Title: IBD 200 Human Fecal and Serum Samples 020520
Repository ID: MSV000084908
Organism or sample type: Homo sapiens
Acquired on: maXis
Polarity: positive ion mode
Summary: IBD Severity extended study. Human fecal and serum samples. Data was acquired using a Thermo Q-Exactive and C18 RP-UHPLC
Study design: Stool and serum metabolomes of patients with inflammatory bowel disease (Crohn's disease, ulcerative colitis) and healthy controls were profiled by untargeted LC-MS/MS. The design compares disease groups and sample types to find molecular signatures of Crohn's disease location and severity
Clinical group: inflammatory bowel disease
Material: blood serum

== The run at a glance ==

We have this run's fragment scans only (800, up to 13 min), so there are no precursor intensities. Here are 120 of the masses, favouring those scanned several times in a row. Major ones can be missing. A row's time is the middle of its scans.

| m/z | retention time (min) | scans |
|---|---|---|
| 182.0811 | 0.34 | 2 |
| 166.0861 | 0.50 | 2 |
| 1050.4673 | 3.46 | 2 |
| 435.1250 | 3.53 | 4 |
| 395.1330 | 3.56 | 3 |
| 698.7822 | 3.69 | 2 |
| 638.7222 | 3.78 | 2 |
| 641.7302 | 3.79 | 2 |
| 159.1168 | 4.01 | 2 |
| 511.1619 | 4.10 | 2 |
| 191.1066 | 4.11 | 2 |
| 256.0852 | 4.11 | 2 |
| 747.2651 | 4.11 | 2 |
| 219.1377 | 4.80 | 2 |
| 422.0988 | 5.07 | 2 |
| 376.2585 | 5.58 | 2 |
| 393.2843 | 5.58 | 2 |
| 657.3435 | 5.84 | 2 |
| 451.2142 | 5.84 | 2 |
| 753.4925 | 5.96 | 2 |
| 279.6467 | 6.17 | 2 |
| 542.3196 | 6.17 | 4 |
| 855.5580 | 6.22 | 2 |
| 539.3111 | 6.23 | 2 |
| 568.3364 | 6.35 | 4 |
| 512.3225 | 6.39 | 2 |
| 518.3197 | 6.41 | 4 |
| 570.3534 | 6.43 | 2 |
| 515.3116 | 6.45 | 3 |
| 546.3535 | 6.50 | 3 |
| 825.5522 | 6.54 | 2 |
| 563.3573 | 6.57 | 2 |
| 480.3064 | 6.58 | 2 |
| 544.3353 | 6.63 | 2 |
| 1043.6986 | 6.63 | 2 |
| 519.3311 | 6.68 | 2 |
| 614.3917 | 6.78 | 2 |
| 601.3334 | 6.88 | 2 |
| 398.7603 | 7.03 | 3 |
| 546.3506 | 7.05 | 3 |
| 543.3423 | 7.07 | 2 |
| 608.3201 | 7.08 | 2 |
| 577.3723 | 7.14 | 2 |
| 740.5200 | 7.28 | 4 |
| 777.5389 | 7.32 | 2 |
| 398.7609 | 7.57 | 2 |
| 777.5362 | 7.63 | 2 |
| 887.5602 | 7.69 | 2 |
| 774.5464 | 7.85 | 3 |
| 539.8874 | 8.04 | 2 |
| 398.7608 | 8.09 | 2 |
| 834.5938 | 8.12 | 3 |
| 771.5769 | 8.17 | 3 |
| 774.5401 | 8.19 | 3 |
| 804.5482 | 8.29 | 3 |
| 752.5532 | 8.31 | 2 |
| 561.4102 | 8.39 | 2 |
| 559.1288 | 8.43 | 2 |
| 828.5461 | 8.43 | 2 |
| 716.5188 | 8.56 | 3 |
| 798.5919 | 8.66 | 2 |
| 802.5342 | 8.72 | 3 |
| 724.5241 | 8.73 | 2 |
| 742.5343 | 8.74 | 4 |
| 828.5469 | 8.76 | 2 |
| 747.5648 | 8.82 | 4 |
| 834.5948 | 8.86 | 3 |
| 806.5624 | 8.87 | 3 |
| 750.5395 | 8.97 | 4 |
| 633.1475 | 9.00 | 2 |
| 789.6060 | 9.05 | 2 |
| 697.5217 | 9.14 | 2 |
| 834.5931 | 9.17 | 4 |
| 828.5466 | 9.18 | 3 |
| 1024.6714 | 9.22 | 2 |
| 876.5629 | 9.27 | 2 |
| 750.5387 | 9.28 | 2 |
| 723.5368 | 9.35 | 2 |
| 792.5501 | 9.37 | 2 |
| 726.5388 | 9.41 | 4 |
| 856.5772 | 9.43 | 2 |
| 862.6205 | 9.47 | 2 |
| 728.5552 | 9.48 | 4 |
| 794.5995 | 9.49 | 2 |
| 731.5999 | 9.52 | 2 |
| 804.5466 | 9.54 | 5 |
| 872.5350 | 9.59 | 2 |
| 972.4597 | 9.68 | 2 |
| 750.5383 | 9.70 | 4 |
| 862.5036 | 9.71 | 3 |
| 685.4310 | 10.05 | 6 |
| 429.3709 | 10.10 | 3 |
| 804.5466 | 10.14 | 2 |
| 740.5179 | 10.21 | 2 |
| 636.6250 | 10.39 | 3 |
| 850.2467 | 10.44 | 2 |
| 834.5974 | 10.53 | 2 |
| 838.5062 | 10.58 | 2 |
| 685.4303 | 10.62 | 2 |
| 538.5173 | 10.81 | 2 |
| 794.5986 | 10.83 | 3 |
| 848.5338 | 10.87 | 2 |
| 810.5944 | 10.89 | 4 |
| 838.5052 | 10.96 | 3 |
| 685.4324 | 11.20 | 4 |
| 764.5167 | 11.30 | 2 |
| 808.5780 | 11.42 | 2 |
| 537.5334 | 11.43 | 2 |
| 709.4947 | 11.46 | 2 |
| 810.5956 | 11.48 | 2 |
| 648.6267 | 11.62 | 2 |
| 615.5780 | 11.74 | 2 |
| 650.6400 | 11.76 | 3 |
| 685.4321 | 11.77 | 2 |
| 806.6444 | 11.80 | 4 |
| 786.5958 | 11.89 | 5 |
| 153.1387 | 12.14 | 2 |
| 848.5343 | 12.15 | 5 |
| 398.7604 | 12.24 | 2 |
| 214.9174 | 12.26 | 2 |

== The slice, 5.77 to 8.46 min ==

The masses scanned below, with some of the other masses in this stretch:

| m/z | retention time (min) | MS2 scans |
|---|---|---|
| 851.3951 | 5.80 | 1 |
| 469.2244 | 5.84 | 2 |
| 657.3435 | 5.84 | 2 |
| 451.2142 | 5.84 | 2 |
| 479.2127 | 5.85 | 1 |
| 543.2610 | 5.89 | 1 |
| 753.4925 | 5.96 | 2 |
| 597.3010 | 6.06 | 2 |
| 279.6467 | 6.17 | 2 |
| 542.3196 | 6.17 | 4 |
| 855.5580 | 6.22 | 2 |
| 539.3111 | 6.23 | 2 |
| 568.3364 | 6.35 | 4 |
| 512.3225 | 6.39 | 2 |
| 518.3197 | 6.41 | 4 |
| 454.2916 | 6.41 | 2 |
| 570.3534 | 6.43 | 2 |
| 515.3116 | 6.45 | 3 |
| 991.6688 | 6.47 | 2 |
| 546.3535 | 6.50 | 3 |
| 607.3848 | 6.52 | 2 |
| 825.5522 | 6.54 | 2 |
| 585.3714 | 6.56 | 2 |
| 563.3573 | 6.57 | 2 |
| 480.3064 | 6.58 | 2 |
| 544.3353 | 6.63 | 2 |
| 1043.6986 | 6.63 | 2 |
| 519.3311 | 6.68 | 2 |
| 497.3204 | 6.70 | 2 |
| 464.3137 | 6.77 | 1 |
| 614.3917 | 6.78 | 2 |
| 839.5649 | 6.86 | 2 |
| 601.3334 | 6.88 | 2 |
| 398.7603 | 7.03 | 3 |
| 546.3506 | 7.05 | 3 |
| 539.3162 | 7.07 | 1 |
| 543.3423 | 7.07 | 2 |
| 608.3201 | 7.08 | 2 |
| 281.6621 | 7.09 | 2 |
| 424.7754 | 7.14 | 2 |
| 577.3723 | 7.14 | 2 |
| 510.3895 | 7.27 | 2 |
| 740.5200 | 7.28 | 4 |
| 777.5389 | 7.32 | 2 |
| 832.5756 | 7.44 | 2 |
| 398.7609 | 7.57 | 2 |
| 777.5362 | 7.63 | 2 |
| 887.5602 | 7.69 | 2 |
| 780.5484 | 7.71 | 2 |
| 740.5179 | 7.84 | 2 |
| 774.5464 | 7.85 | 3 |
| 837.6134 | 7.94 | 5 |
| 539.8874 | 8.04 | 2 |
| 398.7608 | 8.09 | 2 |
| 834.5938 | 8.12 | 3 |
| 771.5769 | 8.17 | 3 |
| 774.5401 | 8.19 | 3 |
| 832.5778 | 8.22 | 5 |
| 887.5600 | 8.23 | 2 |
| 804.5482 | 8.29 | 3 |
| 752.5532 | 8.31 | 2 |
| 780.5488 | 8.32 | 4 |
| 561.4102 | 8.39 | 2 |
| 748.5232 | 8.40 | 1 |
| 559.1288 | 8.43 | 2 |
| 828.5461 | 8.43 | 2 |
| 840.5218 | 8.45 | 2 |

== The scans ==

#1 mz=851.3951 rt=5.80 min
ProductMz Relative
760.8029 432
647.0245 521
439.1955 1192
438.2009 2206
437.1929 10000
Ion formula probably C48H60NaO12+.
Assigned peaks: m/z 438.2009 C33H26O+•; m/z 437.1929 C33H25O+

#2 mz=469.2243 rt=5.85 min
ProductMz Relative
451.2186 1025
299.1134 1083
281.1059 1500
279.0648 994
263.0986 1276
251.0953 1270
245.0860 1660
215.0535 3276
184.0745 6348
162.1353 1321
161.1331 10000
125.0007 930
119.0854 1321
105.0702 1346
Precursor loses H2O to 451.2186. Low-mass fragments fit 161.1331 C12H17+, 119.0854 C9H11+, 105.0702 C8H9+.

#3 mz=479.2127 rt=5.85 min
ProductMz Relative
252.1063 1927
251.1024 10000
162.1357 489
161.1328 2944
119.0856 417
Low-mass fragments fit 161.1328 C12H17+.

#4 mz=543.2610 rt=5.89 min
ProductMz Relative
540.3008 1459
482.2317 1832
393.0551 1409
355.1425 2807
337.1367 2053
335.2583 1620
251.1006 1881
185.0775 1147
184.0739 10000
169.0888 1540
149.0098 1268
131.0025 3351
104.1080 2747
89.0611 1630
Low-mass fragments fit 104.1080 C5H14NO+.

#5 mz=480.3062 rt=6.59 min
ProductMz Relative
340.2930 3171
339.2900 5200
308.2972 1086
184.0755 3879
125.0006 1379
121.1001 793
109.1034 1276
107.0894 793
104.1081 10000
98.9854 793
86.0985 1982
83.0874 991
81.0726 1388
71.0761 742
The ion is C23H47NO7P+. A better scan would help confirm this.
Assigned peaks: m/z 339.2900 C21H39O3+; m/z 308.2972 C20H38NO+; m/z 125.0006 C2H6O4P+; m/z 104.1081 C5H14NO+; m/z 98.9854 H4O4P+

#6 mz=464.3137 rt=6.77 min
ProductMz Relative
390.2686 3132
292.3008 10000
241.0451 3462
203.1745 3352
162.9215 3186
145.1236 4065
A weak lead: LPE O-18:2, C23H46NO6P, [M+H]+. A better scan would help confirm this.
Assigned peaks: m/z 292.3008 C20H38N+; m/z 145.1236 C8H17O2+

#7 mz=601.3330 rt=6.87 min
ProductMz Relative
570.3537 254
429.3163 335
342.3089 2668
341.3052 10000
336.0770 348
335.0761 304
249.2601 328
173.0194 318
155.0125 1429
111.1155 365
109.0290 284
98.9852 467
Likely the lipid LPI 18:0 (C27H53O12P, [M+H]+).
Assigned peaks: m/z 341.3052 C21H41O3+; m/z 98.9852 H4O4P+

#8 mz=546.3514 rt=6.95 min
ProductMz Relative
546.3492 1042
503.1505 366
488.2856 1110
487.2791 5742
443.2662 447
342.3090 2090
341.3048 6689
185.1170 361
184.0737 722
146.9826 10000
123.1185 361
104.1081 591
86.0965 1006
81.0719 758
The ion is C26H54NNaO7P+. A better scan would help confirm this.

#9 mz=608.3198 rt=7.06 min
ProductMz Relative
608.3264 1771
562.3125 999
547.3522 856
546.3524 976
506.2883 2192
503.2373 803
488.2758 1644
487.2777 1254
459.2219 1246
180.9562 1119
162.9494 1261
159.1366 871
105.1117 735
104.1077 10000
Low-mass fragments fit 104.1077 C5H14NO+.

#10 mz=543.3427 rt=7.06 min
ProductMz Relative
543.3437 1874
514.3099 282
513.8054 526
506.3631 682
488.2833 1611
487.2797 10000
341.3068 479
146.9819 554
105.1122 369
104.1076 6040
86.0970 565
Low-mass fragments fit 104.1076 C5H14NO+, 86.0970 C5H12N+.

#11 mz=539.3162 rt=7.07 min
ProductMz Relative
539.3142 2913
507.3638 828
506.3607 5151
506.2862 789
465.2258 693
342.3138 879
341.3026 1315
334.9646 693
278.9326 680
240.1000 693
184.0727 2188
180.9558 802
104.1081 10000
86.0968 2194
Low-mass fragments fit 104.1081 C5H14NO+, 86.0968 C5H12N+.

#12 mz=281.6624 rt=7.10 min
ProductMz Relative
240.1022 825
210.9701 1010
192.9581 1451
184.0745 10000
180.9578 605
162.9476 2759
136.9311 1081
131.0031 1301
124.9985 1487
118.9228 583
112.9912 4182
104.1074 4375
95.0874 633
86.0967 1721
No confident match or formula.

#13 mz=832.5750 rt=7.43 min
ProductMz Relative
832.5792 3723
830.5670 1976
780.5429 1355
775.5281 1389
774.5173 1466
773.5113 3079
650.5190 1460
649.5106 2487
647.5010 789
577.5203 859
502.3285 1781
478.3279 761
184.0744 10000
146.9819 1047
Ion formula probably C46H84NNaO8P+.
Assigned peaks: m/z 832.5792 precursor; m/z 775.5281 C43H77NaO8P+ loss of C3H7N; m/z 773.5113 C43H75NaO8P+ loss of C3H9N; m/z 502.3285 C24H50NNaO6P+; m/z 478.3279 C22H50NNaO6P+; m/z 146.9819 C2H5NaO4P+

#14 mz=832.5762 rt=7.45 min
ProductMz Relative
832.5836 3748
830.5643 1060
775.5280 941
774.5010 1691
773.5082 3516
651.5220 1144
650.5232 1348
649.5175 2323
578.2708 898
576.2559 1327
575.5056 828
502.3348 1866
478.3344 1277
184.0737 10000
Ion formula probably C46H84NNaO8P+. Likely class: Glycerophospholipids.
Assigned peaks: m/z 832.5836 precursor; m/z 775.5280 C43H77NaO8P+ loss of C3H7N

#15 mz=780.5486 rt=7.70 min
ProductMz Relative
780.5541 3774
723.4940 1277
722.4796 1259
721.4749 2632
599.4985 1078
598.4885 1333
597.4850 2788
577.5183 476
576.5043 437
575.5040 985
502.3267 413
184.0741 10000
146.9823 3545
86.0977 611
Ion formula probably C42H80NNaO8P+. Likely class: Glycerophospholipids.
Assigned peaks: m/z 780.5541 precursor; m/z 723.4940 C39H73NaO8P+ loss of C3H7N; m/z 577.5183 C35H70NaO4+; m/z 146.9823 C2H5NaO4P+; m/z 86.0977 C5H12N+

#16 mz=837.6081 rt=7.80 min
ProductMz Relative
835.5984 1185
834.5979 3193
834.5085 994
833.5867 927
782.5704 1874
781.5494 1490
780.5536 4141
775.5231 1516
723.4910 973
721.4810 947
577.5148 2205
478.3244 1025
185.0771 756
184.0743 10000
Ion formula probably C47H86N2O8P+.
Assigned peaks: m/z 782.5704 C44H81NO8P+ loss of C3H5N; m/z 781.5494 C43H78N2O8P+ loss of C4H8; m/z 721.4810 C41H70O8P+; m/z 478.3244 C28H47O4P+•

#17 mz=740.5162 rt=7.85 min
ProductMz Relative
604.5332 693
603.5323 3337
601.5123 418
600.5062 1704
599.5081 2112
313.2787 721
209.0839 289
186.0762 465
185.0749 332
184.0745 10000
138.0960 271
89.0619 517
Ion formula probably C41H75NO8P+. Likely class: Glycerophospholipids.
Assigned peaks: m/z 599.5081 C39H67O4+

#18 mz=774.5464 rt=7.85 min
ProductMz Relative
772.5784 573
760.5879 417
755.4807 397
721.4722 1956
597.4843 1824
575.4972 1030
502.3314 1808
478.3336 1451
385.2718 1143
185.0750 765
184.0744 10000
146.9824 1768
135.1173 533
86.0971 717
Low-mass fragments fit 135.1173 C10H15+, 86.0971 C5H12N+.

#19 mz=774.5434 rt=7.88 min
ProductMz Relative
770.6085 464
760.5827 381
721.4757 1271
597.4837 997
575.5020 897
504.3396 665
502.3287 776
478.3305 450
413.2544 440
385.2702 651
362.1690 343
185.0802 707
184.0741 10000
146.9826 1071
Ion formula probably C45H77NO7P+.
Assigned peaks: m/z 478.3305 C24H49NO6P+

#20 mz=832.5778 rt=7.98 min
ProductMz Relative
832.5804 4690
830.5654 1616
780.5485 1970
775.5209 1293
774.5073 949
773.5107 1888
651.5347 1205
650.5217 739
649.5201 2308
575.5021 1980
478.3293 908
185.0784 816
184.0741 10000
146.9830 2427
Ion formula probably C46H84NNaO8P+. Likely class: Glycerophospholipids. A better scan would help confirm this.
Assigned peaks: m/z 832.5804 precursor; m/z 774.5073 C42H74NNaO8P+ loss of C4H10; m/z 773.5107 C43H75NaO8P+ loss of C3H9N; m/z 575.5021 C35H68NaO4+; m/z 146.9830 C2H5NaO4P+

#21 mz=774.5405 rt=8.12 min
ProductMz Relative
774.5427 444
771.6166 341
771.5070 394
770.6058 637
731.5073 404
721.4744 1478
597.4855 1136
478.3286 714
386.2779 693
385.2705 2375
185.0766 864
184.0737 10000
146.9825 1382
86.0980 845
Ion formula probably C45H77NO7P+.
Assigned peaks: m/z 774.5427 precursor; m/z 731.5073 C43H72O7P+ loss of C2H5N

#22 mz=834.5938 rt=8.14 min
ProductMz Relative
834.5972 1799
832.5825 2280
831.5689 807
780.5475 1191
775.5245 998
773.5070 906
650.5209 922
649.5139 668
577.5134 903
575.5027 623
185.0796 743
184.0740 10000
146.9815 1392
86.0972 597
A weak lead: PC 40:6, C48H84NO8P, [M+H]+.
Assigned peaks: m/z 834.5972 precursor; m/z 780.5475 C48H77O6P+•; m/z 86.0972 C5H12N+

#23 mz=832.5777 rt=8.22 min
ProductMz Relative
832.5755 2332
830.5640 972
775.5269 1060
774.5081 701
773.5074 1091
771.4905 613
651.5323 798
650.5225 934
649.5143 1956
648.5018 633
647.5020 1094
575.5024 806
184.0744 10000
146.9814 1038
Ion C48H83NO8P+, likely [M+H]+ of C48H82NO8P; structure open. A better scan would help confirm this.
Assigned peaks: m/z 774.5081 C44H73NO8P+ loss of C4H10; m/z 647.5020 C36H72O7P+

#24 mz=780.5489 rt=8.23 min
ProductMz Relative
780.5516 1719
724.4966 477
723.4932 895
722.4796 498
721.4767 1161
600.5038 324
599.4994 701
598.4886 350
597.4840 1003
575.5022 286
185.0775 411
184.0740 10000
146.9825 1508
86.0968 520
Ion formula probably C42H80NNaO8P+. Likely class: Glycerophospholipids.
Assigned peaks: m/z 780.5516 precursor; m/z 146.9825 C2H5NaO4P+; m/z 86.0968 C5H12N+

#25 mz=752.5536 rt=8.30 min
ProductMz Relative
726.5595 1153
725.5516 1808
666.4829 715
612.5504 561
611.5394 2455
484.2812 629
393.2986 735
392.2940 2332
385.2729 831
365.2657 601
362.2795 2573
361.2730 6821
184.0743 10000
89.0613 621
The ion is C43H79NO7P+. Likely class: Glycerophospholipids. A better scan would help confirm this.
Assigned peaks: m/z 726.5595 C42H79O7P+•; m/z 725.5516 C42H78O7P+ loss of HCN; m/z 612.5504 C37H75NO3P+; m/z 392.2940 C20H43NO4P+; m/z 385.2729 C18H42O6P+

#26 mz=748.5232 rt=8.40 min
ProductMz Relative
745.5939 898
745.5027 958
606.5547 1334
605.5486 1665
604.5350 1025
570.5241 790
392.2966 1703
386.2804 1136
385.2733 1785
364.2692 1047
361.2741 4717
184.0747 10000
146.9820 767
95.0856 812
Ion formula probably C43H75NO7P+. Likely class: Glycerophospholipids.
Assigned peaks: m/z 604.5350 C38H70NO4+; m/z 392.2966 C27H38NO+; m/z 385.2733 C18H42O6P+; m/z 361.2741 C23H37O3+; m/z 95.0856 C7H11+

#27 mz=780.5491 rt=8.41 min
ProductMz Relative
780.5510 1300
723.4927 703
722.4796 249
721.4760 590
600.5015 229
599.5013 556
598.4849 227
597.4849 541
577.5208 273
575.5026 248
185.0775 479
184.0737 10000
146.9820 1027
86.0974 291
Ion formula probably C42H80NNaO8P+.
Assigned peaks: m/z 780.5510 precursor; m/z 146.9820 C2H5NaO4P+

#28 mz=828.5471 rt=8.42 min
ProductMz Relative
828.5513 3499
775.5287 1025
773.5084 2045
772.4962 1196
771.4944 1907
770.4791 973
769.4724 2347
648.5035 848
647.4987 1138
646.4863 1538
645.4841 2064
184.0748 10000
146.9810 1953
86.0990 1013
Ion formula probably C46H80NNaO8P+. Likely class: Glycerophospholipids.
Assigned peaks: m/z 828.5513 precursor; m/z 772.4962 C42H72NNaO8P+ loss of C4H8; m/z 771.4944 C43H73NaO8P+ loss of C3H7N; m/z 770.4791 C42H70NNaO8P+ loss of C4H10; m/z 648.5035 C42H66NO4+

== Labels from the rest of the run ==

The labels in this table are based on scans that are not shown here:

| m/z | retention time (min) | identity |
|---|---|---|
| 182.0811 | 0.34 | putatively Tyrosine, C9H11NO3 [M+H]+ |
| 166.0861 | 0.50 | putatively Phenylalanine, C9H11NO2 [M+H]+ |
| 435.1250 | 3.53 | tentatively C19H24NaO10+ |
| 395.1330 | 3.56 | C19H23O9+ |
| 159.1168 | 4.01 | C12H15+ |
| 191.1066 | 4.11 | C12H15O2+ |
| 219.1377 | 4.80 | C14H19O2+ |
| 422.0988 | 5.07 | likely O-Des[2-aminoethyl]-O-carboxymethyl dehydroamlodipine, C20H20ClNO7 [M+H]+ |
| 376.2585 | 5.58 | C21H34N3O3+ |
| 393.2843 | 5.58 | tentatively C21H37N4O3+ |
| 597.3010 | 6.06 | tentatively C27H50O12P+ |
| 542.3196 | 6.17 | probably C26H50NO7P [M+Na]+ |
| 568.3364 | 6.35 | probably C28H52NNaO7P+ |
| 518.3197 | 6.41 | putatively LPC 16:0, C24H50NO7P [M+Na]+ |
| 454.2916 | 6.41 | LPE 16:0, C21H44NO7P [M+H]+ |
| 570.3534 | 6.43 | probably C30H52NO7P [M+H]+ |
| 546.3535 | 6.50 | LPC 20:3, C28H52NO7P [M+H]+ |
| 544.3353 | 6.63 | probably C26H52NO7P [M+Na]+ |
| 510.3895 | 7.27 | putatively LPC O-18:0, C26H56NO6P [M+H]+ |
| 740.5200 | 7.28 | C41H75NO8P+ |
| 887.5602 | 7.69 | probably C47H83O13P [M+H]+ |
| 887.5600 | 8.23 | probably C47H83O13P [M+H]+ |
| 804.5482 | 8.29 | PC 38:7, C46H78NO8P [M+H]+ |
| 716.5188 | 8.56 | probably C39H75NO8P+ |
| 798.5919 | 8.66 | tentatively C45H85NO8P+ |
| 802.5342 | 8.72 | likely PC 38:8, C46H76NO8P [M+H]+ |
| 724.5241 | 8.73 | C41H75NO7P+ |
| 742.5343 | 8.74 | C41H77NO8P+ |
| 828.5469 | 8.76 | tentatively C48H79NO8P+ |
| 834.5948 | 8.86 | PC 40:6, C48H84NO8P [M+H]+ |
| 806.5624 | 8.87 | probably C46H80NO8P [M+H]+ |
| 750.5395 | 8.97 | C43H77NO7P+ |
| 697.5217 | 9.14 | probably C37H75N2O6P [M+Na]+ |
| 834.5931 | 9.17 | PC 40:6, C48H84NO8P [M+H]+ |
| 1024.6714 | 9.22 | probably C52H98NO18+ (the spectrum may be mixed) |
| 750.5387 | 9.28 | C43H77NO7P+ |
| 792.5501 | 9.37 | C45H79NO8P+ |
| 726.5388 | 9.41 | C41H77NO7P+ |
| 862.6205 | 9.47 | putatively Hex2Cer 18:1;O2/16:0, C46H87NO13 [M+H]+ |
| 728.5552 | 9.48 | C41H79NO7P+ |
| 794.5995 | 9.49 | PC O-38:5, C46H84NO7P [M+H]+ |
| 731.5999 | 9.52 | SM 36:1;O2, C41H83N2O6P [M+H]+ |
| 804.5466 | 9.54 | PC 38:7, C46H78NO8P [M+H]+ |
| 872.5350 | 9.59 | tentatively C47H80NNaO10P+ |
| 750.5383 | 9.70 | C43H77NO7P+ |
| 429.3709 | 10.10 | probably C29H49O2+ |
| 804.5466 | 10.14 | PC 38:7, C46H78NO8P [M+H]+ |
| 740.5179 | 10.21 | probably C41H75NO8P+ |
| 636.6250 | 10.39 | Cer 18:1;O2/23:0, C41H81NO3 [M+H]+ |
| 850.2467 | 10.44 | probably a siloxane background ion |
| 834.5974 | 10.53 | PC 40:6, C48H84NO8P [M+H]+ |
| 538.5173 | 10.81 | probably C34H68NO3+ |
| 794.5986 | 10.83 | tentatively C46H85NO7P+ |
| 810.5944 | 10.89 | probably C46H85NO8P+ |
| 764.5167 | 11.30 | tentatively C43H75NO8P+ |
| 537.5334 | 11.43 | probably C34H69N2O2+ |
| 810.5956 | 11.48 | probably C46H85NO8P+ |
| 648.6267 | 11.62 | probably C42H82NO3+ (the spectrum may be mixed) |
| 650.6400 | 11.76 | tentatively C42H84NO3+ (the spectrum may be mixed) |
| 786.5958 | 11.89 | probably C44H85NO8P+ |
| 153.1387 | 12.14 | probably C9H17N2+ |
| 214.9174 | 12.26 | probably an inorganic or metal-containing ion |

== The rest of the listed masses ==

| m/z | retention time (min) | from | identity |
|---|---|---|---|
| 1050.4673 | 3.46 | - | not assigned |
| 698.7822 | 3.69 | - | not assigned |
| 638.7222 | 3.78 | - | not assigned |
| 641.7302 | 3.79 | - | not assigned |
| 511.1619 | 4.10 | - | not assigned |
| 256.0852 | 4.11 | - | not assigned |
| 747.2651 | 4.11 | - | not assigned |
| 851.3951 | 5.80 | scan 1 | tentatively C48H60NaO12+ |
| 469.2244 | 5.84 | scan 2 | not assigned |
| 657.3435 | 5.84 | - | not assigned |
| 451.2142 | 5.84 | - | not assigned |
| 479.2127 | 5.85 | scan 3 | not assigned |
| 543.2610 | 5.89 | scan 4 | not assigned |
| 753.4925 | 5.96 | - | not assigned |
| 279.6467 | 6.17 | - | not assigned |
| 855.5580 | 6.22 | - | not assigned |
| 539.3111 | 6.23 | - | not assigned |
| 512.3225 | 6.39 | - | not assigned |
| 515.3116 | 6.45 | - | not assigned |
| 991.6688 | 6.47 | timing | probably [2M+H]+ of the molecule that gives 518.3197 (putatively LPC 16:0) |
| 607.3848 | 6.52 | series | likely a PEG-type polymer or detergent, one of a series with steps of C2H4O |
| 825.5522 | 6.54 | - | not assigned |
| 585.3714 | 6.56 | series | likely a PEG-type polymer or detergent, one of a series with steps of C2H4O |
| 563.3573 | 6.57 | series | likely a PEG-type polymer or detergent, one of a series with steps of C2H4O |
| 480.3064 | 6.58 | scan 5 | probably C23H47NO7P+ |
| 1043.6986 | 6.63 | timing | probably [2M+H]+ of the molecule that gives 544.3353 (C26H52NO7P) |
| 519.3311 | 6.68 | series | likely a PEG-type polymer or detergent, one of a series with steps of C2H4O |
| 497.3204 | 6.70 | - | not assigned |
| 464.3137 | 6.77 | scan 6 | tentatively LPE O-18:2, C23H46NO6P [M+H]+ |
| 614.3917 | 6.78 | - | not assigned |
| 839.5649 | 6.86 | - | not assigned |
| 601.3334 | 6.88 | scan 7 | likely LPI 18:0, C27H53O12P [M+H]+ |
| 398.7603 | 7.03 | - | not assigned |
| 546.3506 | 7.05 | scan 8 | probably C26H54NNaO7P+ |
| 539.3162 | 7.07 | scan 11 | not assigned |
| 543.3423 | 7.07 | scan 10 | not assigned |
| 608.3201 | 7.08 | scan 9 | not assigned |
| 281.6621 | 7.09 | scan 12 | not assigned |
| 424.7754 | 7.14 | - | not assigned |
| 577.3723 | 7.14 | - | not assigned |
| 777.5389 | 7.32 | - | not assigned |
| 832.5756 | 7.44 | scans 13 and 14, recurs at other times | tentatively C46H84NNaO8P+ (perhaps background, or a peak's tail) |
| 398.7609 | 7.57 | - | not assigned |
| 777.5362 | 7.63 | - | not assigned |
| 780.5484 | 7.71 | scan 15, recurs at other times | tentatively C42H80NNaO8P+ (perhaps background, or a peak's tail) |
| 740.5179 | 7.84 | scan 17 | tentatively C41H75NO8P+ |
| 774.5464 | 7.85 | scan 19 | tentatively C45H77NO7P+ |
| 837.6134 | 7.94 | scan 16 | tentatively C47H86N2O8P+ |
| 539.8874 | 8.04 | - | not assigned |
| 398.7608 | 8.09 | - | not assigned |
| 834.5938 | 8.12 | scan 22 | tentatively PC 40:6, C48H84NO8P [M+H]+ |
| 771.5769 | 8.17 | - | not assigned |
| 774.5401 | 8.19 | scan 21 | tentatively C45H77NO7P+ |
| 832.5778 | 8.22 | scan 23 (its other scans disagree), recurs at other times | probably C48H82NO8P [M+H]+ (perhaps background, or a peak's tail) |
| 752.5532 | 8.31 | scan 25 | probably C43H79NO7P+ |
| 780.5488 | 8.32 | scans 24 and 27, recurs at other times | tentatively C42H80NNaO8P+ (perhaps background, or a peak's tail) |
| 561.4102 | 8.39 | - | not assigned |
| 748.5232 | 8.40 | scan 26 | tentatively C43H75NO7P+ |
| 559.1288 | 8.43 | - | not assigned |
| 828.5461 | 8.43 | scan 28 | tentatively C46H80NNaO8P+ |
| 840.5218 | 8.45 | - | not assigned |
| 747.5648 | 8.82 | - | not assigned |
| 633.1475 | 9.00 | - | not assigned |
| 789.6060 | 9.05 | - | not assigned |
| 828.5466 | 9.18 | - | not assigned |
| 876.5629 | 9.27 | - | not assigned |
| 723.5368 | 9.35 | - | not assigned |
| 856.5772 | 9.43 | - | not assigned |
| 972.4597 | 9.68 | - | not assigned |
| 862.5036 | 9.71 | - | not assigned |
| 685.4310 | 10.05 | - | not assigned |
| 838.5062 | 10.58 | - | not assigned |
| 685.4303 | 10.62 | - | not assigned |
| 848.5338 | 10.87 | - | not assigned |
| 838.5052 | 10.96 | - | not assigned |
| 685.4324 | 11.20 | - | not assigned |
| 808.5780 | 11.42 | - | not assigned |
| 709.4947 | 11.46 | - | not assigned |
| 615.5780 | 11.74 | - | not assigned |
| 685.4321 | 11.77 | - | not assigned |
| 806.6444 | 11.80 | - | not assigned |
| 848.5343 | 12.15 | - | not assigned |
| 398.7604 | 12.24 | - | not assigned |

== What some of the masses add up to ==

- At 6.41 min, 2 masses probably come from one molecule, putatively LPC 16:0 (C24H50NO7P): 518.3197 [M+Na]+ and 991.6688 [2M+H]+.
- At 6.63 min, 2 masses probably come from one molecule, C26H52NO7P: 544.3353 [M+Na]+ and 1043.6986 [2M+H]+.